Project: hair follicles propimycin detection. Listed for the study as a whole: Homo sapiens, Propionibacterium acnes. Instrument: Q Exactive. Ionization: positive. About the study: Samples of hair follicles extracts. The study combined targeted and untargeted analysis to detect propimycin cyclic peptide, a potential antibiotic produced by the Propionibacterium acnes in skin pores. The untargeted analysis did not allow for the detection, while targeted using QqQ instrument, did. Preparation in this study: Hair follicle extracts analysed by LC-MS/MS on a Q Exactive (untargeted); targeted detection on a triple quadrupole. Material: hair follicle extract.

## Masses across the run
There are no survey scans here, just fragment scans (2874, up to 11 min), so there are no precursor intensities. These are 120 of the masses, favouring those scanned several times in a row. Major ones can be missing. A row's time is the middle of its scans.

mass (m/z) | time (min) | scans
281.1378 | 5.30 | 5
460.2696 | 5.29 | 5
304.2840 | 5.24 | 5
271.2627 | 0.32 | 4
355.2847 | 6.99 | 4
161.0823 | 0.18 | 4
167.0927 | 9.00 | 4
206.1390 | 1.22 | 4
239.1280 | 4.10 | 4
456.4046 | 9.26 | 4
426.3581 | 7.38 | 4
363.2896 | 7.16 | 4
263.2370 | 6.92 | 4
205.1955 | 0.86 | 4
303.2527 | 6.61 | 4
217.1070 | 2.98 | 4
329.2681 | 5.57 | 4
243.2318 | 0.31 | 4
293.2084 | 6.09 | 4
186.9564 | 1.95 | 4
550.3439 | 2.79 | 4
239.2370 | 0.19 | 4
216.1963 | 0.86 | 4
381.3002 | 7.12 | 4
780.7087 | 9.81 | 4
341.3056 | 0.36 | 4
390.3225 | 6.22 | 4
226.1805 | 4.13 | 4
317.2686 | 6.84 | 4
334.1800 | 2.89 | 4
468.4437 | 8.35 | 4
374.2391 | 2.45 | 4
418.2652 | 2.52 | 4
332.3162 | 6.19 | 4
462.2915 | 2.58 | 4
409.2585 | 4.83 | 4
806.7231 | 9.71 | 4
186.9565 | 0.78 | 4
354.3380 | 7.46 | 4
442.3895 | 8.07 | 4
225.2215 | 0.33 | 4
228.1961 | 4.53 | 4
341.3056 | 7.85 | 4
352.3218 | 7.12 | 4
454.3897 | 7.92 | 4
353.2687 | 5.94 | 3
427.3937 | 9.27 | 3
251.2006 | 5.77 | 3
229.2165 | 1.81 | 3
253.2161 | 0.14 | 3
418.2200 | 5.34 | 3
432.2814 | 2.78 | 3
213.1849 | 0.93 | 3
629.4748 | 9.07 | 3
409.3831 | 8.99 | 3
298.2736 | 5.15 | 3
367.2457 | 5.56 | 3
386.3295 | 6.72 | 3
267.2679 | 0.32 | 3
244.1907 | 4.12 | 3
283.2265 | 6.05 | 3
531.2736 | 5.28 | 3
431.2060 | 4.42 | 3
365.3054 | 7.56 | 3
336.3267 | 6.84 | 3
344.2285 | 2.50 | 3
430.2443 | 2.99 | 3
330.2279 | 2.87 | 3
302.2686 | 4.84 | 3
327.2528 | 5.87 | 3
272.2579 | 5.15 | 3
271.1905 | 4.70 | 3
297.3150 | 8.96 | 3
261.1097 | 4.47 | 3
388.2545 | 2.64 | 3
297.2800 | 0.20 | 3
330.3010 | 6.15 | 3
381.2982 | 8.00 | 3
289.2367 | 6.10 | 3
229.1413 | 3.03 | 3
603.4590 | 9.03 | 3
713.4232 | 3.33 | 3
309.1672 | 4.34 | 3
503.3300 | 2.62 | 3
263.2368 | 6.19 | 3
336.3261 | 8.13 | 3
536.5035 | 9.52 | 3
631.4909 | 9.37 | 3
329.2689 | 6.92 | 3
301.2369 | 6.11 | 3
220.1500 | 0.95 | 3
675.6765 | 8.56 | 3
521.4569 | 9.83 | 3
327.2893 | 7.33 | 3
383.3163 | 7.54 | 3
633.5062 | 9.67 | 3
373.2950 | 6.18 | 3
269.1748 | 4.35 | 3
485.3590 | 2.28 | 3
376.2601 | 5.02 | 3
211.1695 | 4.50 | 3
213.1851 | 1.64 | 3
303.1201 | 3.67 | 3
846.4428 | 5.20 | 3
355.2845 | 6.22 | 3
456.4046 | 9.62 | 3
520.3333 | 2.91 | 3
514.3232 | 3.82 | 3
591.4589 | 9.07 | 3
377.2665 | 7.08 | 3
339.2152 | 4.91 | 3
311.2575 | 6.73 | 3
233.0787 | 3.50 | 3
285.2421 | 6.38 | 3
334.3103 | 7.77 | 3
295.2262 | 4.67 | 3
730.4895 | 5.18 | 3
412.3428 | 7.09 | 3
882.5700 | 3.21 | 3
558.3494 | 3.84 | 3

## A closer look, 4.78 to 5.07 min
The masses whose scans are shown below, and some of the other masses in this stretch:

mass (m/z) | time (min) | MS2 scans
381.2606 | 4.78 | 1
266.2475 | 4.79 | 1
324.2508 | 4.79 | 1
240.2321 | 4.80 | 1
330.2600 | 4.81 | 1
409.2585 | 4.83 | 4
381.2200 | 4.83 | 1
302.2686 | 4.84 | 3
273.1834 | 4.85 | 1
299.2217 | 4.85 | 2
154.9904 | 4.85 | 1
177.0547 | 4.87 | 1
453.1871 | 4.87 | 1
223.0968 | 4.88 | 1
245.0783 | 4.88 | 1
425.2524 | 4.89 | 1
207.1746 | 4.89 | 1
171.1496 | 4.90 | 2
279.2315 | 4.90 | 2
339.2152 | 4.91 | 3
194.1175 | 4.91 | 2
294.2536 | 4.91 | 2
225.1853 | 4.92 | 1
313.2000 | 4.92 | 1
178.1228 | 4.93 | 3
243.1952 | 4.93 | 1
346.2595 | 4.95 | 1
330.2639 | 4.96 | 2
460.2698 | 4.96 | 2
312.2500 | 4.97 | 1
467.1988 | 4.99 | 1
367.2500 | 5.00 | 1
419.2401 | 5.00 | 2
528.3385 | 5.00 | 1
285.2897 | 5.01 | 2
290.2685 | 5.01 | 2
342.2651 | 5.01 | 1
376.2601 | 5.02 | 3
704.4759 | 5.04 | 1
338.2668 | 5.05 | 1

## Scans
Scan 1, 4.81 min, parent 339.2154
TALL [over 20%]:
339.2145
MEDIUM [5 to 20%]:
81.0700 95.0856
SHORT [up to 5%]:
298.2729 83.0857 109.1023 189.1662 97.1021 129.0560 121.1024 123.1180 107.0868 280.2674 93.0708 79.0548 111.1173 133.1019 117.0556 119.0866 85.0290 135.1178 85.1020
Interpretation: Fragments with one fitting formula: 133.1019 C10H13+, 117.0556 C5H9O3+, 111.1173 C8H15+, 97.1021 C7H13+, 95.0856 C7H11+, 93.0708 C7H9+, 85.1020 C6H13+, 85.0290 C4H5O2+, 83.0857 C6H11+, 81.0700 C6H9+, 79.0548 C6H7+.

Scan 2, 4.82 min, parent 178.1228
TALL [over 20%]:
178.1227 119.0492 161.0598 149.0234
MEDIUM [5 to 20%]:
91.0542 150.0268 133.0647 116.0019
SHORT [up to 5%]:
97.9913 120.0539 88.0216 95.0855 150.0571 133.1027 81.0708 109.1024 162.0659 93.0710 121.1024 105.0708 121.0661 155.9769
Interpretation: Composition C11H16NO+; not identified further.

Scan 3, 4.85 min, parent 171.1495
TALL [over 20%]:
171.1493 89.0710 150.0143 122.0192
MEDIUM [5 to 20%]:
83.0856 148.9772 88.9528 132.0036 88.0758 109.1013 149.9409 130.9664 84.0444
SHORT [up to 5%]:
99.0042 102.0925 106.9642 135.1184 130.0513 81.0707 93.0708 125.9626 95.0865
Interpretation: Tentative composition C9H19N2O+. The call may need more than this one scan.

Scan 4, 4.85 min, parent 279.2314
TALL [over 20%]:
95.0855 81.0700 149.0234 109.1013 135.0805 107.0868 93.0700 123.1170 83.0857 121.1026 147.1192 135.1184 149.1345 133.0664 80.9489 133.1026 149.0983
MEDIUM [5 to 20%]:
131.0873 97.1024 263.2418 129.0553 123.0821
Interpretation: Composition C18H31O2+; not identified further. This scan alone may not settle the call. Estimated probability 0.98.
Assigned peaks: m/z 135.0805 C9H11O+ loss of C9H20O | m/z 109.1013 C8H13+ loss of C10H18O2 | m/z 95.0855 C7H11+ loss of C11H20O2 | m/z 93.0700 C7H9+ loss of C11H22O2 | m/z 83.0857 C6H11+ loss of C12H20O2 | m/z 81.0700 C6H9+ loss of C12H22O2

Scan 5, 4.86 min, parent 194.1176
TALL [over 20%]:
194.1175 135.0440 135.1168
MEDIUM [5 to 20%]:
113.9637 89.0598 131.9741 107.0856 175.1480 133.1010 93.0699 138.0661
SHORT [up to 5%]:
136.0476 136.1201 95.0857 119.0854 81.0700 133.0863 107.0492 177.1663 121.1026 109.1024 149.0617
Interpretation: Composition C11H16NO2+; not identified further. Estimated probability 0.99.
Assigned peaks: m/z 194.1175 C11H16NO2+ precursor | m/z 135.0440 C8H7O2+ loss of C3H9N | m/z 133.1010 C10H13+ loss of CH3NO2 | m/z 119.0854 C9H11+ loss of C2H5NO2 | m/z 107.0856 C8H11+ loss of C3H5NO2 | m/z 107.0492 C7H7O+ loss of C4H9NO | m/z 95.0857 C7H11+ loss of C4H5NO2 | m/z 93.0699 C7H9+ loss of C4H7NO2 | m/z 81.0700 C6H9+ loss of C5H7NO2

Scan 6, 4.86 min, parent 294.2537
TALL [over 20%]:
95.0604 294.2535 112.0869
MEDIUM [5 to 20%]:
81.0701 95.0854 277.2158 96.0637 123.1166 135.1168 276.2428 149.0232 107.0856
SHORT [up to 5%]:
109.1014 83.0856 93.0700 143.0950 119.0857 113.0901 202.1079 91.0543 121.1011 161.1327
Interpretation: Ion C17H32N3O+, likely [M+H]+ of C17H31N3O; structure open. Estimated probability 0.95. Class: Fatty Acyls.
Assigned peaks: m/z 294.2535 C17H32N3O+ precursor | m/z 276.2428 C17H30N3+ loss of H2O | m/z 119.0857 C9H11+ loss of C8H21N3O | m/z 112.0869 C5H10N3+ loss of C12H22O | m/z 109.1014 C8H13+ loss of C9H19N3O | m/z 107.0856 C8H11+ loss of C9H21N3O | m/z 95.0854 C7H11+ loss of C10H21N3O | m/z 95.0604 C5H7N2+ loss of C12H25NO | m/z 93.0700 C7H9+ | m/z 83.0856 C6H11+ | m/z 81.0701 C6H9+

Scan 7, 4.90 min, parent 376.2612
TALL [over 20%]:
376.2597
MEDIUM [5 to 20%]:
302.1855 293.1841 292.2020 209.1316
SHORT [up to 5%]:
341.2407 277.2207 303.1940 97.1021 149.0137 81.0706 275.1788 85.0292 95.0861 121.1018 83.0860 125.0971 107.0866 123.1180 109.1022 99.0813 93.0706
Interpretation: Tentatively CC(C)(C)C(=O)Nc1cc(NC(=O)C(C)(C)C)cc(NC(=O)C(C)(C)C)c1 (C21H33N3O3, [M+H]+). This scan alone may not settle the call. Estimated probability 0.60.
Candidates for C21H33N3O3 [M+H]+, with the chance of each: CC(C)(C)C(=O)Nc1cc(NC(=O)C(C)(C)C)cc(NC(=O)C(C)(C)C)c1: 60% | N-[3,5-bis(2-methylbutanoylamino)phenyl]-2-methylbutanamide, CCC(C)C(=O)Nc1cc(NC(=O)C(C)CC)cc(NC(=O)C(C)CC)c1: 4% | not listed: 36%
Assigned peaks: m/z 376.2597 C21H34N3O3+ precursor | m/z 302.1855 C17H24N3O2+ loss of C4H10O | m/z 292.2020 C16H26N3O2+ loss of C5H8O | m/z 125.0971 C8H13O+ | m/z 107.0866 C8H11+ | m/z 99.0813 C6H11O+ | m/z 97.1021 C7H13+ | m/z 95.0861 C7H11+ | m/z 93.0706 C7H9+ | m/z 85.0292 C4H5O2+ | m/z 83.0860 C6H11+ | m/z 81.0706 C6H9+

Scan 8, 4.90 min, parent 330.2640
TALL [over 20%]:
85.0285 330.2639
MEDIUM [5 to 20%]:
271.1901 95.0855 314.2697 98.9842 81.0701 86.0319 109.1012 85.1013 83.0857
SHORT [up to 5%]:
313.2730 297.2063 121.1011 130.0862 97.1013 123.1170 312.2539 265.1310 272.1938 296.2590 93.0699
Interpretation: [M+H]+ of CAR 11:0, C18H35NO4 (rule-based lipid annotation).
Assigned peaks: m/z 330.2639 C18H36NO4+ precursor | m/z 271.1901 C15H27O4+ loss of C3H9N | m/z 109.1012 C8H13+ | m/z 95.0855 C7H11+ | m/z 85.1013 C6H13+ | m/z 85.0285 C4H5O2+ | m/z 83.0857 C6H11+ | m/z 81.0701 C6H9+

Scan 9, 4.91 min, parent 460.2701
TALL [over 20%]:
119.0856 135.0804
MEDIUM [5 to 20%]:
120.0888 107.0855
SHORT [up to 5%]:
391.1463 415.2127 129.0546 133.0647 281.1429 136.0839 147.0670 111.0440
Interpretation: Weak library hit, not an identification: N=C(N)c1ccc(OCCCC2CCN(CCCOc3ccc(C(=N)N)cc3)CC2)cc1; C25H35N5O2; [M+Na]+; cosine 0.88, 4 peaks. Fragments with one fitting formula: 119.0856 C9H11+, 107.0855 C8H11+.

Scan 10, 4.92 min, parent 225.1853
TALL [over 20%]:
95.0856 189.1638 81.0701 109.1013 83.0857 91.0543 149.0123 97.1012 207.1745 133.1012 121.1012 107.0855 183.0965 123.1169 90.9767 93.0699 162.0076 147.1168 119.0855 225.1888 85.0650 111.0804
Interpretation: Composition C14H25O2+; not identified further. Estimated probability 1.00.
Assigned peaks: m/z 207.1745 C14H23O+ loss of H2O | m/z 189.1638 C14H21+ loss of 2 H2O | m/z 147.1168 C11H15+ | m/z 119.0855 C9H11+ | m/z 111.0804 C7H11O+ loss of C7H14O | m/z 109.1013 C8H13+ loss of C6H12O2 | m/z 107.0855 C8H11+ loss of C6H14O2 | m/z 97.1012 C7H13+ loss of C7H12O2 | m/z 95.0856 C7H11+ loss of C7H14O2 | m/z 93.0699 C7H9+ loss of C7H16O2 | m/z 91.0543 C7H7+ | m/z 85.0650 C5H9O+ loss of C9H16O | m/z 83.0857 C6H11+ loss of C8H14O2 | m/z 81.0701 C6H9+ loss of C8H16O2

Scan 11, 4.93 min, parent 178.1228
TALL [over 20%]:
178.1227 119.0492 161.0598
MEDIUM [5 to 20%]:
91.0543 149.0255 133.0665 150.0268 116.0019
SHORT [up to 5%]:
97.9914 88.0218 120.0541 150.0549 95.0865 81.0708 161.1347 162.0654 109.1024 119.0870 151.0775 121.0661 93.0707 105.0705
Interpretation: Composition C11H16NO+; not identified further.

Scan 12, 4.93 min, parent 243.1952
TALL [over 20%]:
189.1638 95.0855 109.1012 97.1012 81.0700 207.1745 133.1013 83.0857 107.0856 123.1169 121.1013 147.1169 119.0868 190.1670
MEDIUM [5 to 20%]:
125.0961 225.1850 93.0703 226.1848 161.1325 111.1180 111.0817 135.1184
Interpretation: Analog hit: 3-hydroxylauric acid | CCCCCCCCCC(O)CC(=O)O | [M+H]+ | delta +26.0157 | +C2H2. Likely C14H26O3, observed as [M+H]+. The formula is firmer than the structure.
Assigned peaks: m/z 225.1850 C14H25O2+ loss of H2O | m/z 207.1745 C14H23O+ loss of 2 H2O | m/z 189.1638 C14H21+ loss of 3 H2O | m/z 161.1325 C12H17+ | m/z 147.1169 C11H15+ | m/z 133.1013 C10H13+ | m/z 125.0961 C8H13O+ loss of C6H14O2 | m/z 109.1012 C8H13+ loss of C6H14O3 | m/z 107.0856 C8H11+ | m/z 97.1012 C7H13+ loss of C7H14O3 | m/z 95.0855 C7H11+ loss of C7H16O3 | m/z 93.0703 C7H9+ | m/z 83.0857 C6H11+ loss of C8H16O3 | m/z 81.0700 C6H9+ loss of C8H18O3

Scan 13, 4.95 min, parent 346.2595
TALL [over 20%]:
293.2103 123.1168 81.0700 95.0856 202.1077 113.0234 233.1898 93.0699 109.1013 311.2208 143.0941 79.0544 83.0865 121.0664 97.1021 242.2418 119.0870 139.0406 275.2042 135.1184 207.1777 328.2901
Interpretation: Candidate ion formulas, none certain: C18H36NO5+, score 0.43. Fragments with one fitting formula: 113.0234 C5H5O3+, 109.1013 C8H13+, 97.1021 C7H13+, 95.0856 C7H11+, 93.0699 C7H9+, 83.0865 C6H11+, 81.0700 C6H9+, 79.0544 C6H7+.

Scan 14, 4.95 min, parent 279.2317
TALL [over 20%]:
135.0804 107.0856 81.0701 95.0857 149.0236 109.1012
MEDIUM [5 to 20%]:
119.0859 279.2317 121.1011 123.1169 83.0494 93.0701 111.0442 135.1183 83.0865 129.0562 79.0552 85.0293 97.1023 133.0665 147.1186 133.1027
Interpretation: Composition C18H31O2+; not identified further. Estimated probability 1.00.
Assigned peaks: m/z 279.2317 C18H31O2+ precursor | m/z 135.0804 C9H11O+ loss of C9H20O | m/z 119.0859 C9H11+ loss of C9H20O2 | m/z 111.0442 C6H7O2+ loss of C12H24 | m/z 109.1012 C8H13+ loss of C10H18O2 | m/z 107.0856 C8H11+ loss of C10H20O2 | m/z 95.0857 C7H11+ loss of C11H20O2 | m/z 93.0701 C7H9+ loss of C11H22O2 | m/z 85.0293 C4H5O2+ loss of C14H26 | m/z 83.0865 C6H11+ loss of C12H20O2 | m/z 83.0494 C5H7O+ loss of C13H24O | m/z 81.0701 C6H9+ loss of C12H22O2 | m/z 79.0552 C6H7+

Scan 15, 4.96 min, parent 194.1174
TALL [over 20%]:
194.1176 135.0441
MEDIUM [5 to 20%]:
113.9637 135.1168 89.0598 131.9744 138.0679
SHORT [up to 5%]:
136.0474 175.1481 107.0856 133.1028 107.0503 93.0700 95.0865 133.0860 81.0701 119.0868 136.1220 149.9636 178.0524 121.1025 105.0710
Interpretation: Composition C11H16NO2+; not identified further. Estimated probability 0.99.
Assigned peaks: m/z 194.1176 C11H16NO2+ precursor | m/z 138.0679 C8H10O2+• | m/z 135.0441 C8H7O2+ loss of C3H9N | m/z 107.0856 C8H11+ loss of C3H5NO2 | m/z 95.0865 C7H11+ loss of C4H5NO2 | m/z 93.0700 C7H9+ loss of C4H7NO2 | m/z 81.0701 C6H9+ loss of C5H7NO2

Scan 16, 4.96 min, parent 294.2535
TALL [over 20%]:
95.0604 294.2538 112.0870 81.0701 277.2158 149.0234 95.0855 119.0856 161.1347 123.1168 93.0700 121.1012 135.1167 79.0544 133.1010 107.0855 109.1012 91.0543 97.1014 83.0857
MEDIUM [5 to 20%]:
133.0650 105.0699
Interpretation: Ion C17H32N3O+, likely [M+H]+ of C17H31N3O; structure open. Estimated probability 0.87. Class: Fatty Acyls.
Assigned peaks: m/z 294.2538 C17H32N3O+ precursor | m/z 133.1010 C10H13+ loss of C7H19N3O | m/z 133.0650 C9H9O+ | m/z 119.0856 C9H11+ loss of C8H21N3O | m/z 112.0870 C5H10N3+ loss of C12H22O | m/z 109.1012 C8H13+ loss of C9H19N3O | m/z 107.0855 C8H11+ loss of C9H21N3O | m/z 105.0699 C8H9+ loss of C9H23N3O | m/z 97.1014 C7H13+ loss of C10H19N3O | m/z 95.0855 C7H11+ loss of C10H21N3O | m/z 95.0604 C5H7N2+ loss of C12H25NO | m/z 93.0700 C7H9+ | m/z 91.0543 C7H7+ | m/z 83.0857 C6H11+ | m/z 81.0701 C6H9+ | m/z 79.0544 C6H7+

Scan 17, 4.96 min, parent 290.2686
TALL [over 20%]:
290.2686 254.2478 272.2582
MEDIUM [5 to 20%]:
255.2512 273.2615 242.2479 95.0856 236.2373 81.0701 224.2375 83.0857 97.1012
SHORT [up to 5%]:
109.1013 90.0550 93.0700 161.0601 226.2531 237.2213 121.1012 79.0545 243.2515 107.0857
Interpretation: Ion C16H36NO3+, likely [M+H]+ of C16H35NO3; structure open. Estimated probability 0.81.
Assigned peaks: m/z 290.2686 C16H36NO3+ precursor | m/z 272.2582 C16H34NO2+ loss of H2O | m/z 254.2478 C16H32NO+ loss of 2 H2O | m/z 242.2479 C15H32NO+ loss of CH4O2 | m/z 237.2213 C16H29O+ loss of 2 H2O + NH3 | m/z 236.2373 C16H30N+ loss of 3 H2O | m/z 226.2531 C15H32N+ loss of CH2O2 + H2O | m/z 224.2375 C15H30N+ | m/z 109.1013 C8H13+ | m/z 107.0857 C8H11+ | m/z 97.1012 C7H13+ | m/z 95.0856 C7H11+ | m/z 93.0700 C7H9+ | m/z 90.0550 C3H8NO2+ | m/z 83.0857 C6H11+ | m/z 81.0701 C6H9+ | m/z 79.0545 C6H7+

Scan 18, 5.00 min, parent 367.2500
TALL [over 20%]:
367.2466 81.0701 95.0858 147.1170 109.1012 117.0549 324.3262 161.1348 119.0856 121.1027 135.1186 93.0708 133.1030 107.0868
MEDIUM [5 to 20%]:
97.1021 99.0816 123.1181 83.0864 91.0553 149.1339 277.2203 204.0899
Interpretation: Fragments with one fitting formula: 147.1170 C11H15+, 119.0856 C9H11+, 117.0549 C5H9O3+, 109.1012 C8H13+, 97.1021 C7H13+, 95.0858 C7H11+, 93.0708 C7H9+, 83.0864 C6H11+, 81.0701 C6H9+.

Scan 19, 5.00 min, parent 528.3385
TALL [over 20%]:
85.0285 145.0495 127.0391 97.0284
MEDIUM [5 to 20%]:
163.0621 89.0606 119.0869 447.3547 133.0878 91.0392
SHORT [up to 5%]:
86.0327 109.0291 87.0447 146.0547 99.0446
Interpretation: [M+NH4]+ of C24H46O11; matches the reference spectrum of CCCCCCCCCCCCOC1OC(CO)C(OC2OC(CO)C(O)C(O)C2O)C(O)C1O. Chain, branch and double-bond positions are not determined. Compound class: Lipids and lipid-like molecules > Fatty Acyls.
Assigned peaks: m/z 163.0621 C9H9NO2+• | m/z 145.0495 C6H9O4+ | m/z 127.0391 C6H7O3+ | m/z 109.0291 C6H5O2+ | m/z 99.0446 C5H7O2+ | m/z 97.0284 C5H5O2+ | m/z 91.0392 C3H7O3+ | m/z 85.0285 C4H5O2+

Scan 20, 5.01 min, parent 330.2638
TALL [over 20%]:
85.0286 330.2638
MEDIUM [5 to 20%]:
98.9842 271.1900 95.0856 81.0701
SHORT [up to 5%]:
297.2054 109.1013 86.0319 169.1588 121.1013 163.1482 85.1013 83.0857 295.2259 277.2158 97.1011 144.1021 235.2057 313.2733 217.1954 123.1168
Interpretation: CAR 11:0, C18H35NO4, [M+H]+; acylcarnitine by its class-specific fragments. Branching and the place of the chain on the backbone are not determined.
Assigned peaks: m/z 330.2638 C18H36NO4+ precursor | m/z 271.1900 C15H27O4+ loss of C3H9N | m/z 169.1588 C11H21O+ loss of C7H15NO3 | m/z 109.1013 C8H13+ | m/z 95.0856 C7H11+ | m/z 85.0286 C4H5O2+ | m/z 81.0701 C6H9+

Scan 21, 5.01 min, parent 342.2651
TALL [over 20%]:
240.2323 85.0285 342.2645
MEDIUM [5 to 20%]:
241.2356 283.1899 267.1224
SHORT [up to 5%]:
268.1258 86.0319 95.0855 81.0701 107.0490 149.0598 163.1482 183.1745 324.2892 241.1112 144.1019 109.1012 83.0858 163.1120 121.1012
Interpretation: [M+H]+ of CAR 12:1, C19H35NO4 (rule-based lipid annotation).
Assigned peaks: m/z 342.2645 C19H36NO4+ precursor | m/z 283.1899 C16H27O4+ loss of C3H9N | m/z 240.2323 C15H30NO+ loss of C4H6O3 | m/z 85.0285 C4H5O2+

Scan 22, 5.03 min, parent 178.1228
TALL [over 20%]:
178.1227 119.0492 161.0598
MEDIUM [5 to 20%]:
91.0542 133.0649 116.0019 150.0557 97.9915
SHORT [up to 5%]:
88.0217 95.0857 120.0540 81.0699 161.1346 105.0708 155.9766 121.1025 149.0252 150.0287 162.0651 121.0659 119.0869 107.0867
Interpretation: Composition C11H16NO+; not identified further. Estimated probability 1.00.
Assigned peaks: m/z 178.1227 C11H16NO+ precursor | m/z 133.0649 C9H9O+ loss of C2H7N | m/z 119.0492 C8H7O+ loss of C3H9N | m/z 105.0708 C8H9+ loss of C3H7NO | m/z 95.0857 C7H11+ loss of C4H5NO | m/z 91.0542 C7H7+ loss of C4H9NO | m/z 81.0699 C6H9+ loss of C5H7NO

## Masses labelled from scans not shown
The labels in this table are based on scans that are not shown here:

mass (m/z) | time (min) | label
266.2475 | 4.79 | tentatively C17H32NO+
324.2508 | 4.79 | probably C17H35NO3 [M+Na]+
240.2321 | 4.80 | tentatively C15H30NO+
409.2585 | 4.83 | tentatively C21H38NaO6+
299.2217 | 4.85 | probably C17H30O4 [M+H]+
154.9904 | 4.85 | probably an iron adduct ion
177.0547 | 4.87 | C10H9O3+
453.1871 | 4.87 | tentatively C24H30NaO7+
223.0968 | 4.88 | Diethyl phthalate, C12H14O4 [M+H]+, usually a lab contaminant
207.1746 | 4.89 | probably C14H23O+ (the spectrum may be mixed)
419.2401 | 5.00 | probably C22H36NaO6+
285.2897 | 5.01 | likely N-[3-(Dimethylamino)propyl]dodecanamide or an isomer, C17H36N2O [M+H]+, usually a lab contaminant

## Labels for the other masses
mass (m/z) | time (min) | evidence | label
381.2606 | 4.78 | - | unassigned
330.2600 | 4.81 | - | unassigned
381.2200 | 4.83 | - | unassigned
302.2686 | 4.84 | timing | probably [M+H]+ of the molecule that gives 324.2508 (C17H35NO3)
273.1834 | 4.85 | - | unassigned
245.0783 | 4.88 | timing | probably [M+Na]+ of the molecule that gives 223.0968 (Diethyl phthalate), usually a lab contaminant
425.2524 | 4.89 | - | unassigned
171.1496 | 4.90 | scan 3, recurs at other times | tentatively C9H19N2O+ (perhaps background, or a peak's tail)
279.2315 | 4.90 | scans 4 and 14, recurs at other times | probably C18H31O2+ (perhaps background, or a peak's tail)
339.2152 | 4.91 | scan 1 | unassigned
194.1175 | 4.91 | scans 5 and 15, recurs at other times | C11H16NO2+ (perhaps background, or a peak's tail)
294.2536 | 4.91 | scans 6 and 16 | probably C17H31N3O [M+H]+
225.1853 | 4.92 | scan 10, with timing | probably [M+H-H2O]+ of the molecule that gives 243.1952 (C14H26O3)
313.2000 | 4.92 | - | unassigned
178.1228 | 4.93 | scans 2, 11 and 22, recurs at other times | probably C11H16NO+ (perhaps background, or a peak's tail)
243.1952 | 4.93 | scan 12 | probably C14H26O3 [M+H]+
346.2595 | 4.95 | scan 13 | unassigned
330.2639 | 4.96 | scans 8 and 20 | CAR 11:0, C18H35NO4 [M+H]+
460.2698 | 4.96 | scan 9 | unassigned
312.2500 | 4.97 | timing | probably [M+Na]+ of the molecule that gives 290.2685 (C16H35NO3)
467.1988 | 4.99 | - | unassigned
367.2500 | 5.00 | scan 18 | unassigned
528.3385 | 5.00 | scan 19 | putatively CCCCCCCCCCCCOC1OC(CO)C(OC2OC(CO)C(O)C(O)C2O)C(O)C1O or an isomer, C24H46O11 [M+NH4]+, usually a lab contaminant
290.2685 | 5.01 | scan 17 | probably C16H35NO3 [M+H]+
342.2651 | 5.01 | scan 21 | CAR 12:1, C19H35NO4 [M+H]+
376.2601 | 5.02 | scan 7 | tentatively CC(C)(C)C(=O)Nc1cc(NC(=O)C(C)(C)C)cc(NC(=O)C(C)(C)C)c1, C21H33N3O3 [M+H]+, usually a lab contaminant
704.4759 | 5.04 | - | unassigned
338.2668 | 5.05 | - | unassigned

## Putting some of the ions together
- At 4.79 min, 2 masses probably come from one molecule, C17H35NO3: 324.2508 [M+Na]+ and 302.2686 [M+H]+.
- At 4.88 min, 2 masses probably come from one molecule, Diethyl phthalate (C12H14O4), usually a lab contaminant: 223.0968 [M+H]+ and 245.0783 [M+Na]+.
- At 4.93 min, 2 masses probably come from one molecule, C14H26O3: 243.1952 [M+H]+ and 225.1853 [M+H-H2O]+.
- At 5.01 min, 2 masses probably come from one molecule, C16H35NO3: 290.2685 [M+H]+ and 312.2500 [M+Na]+.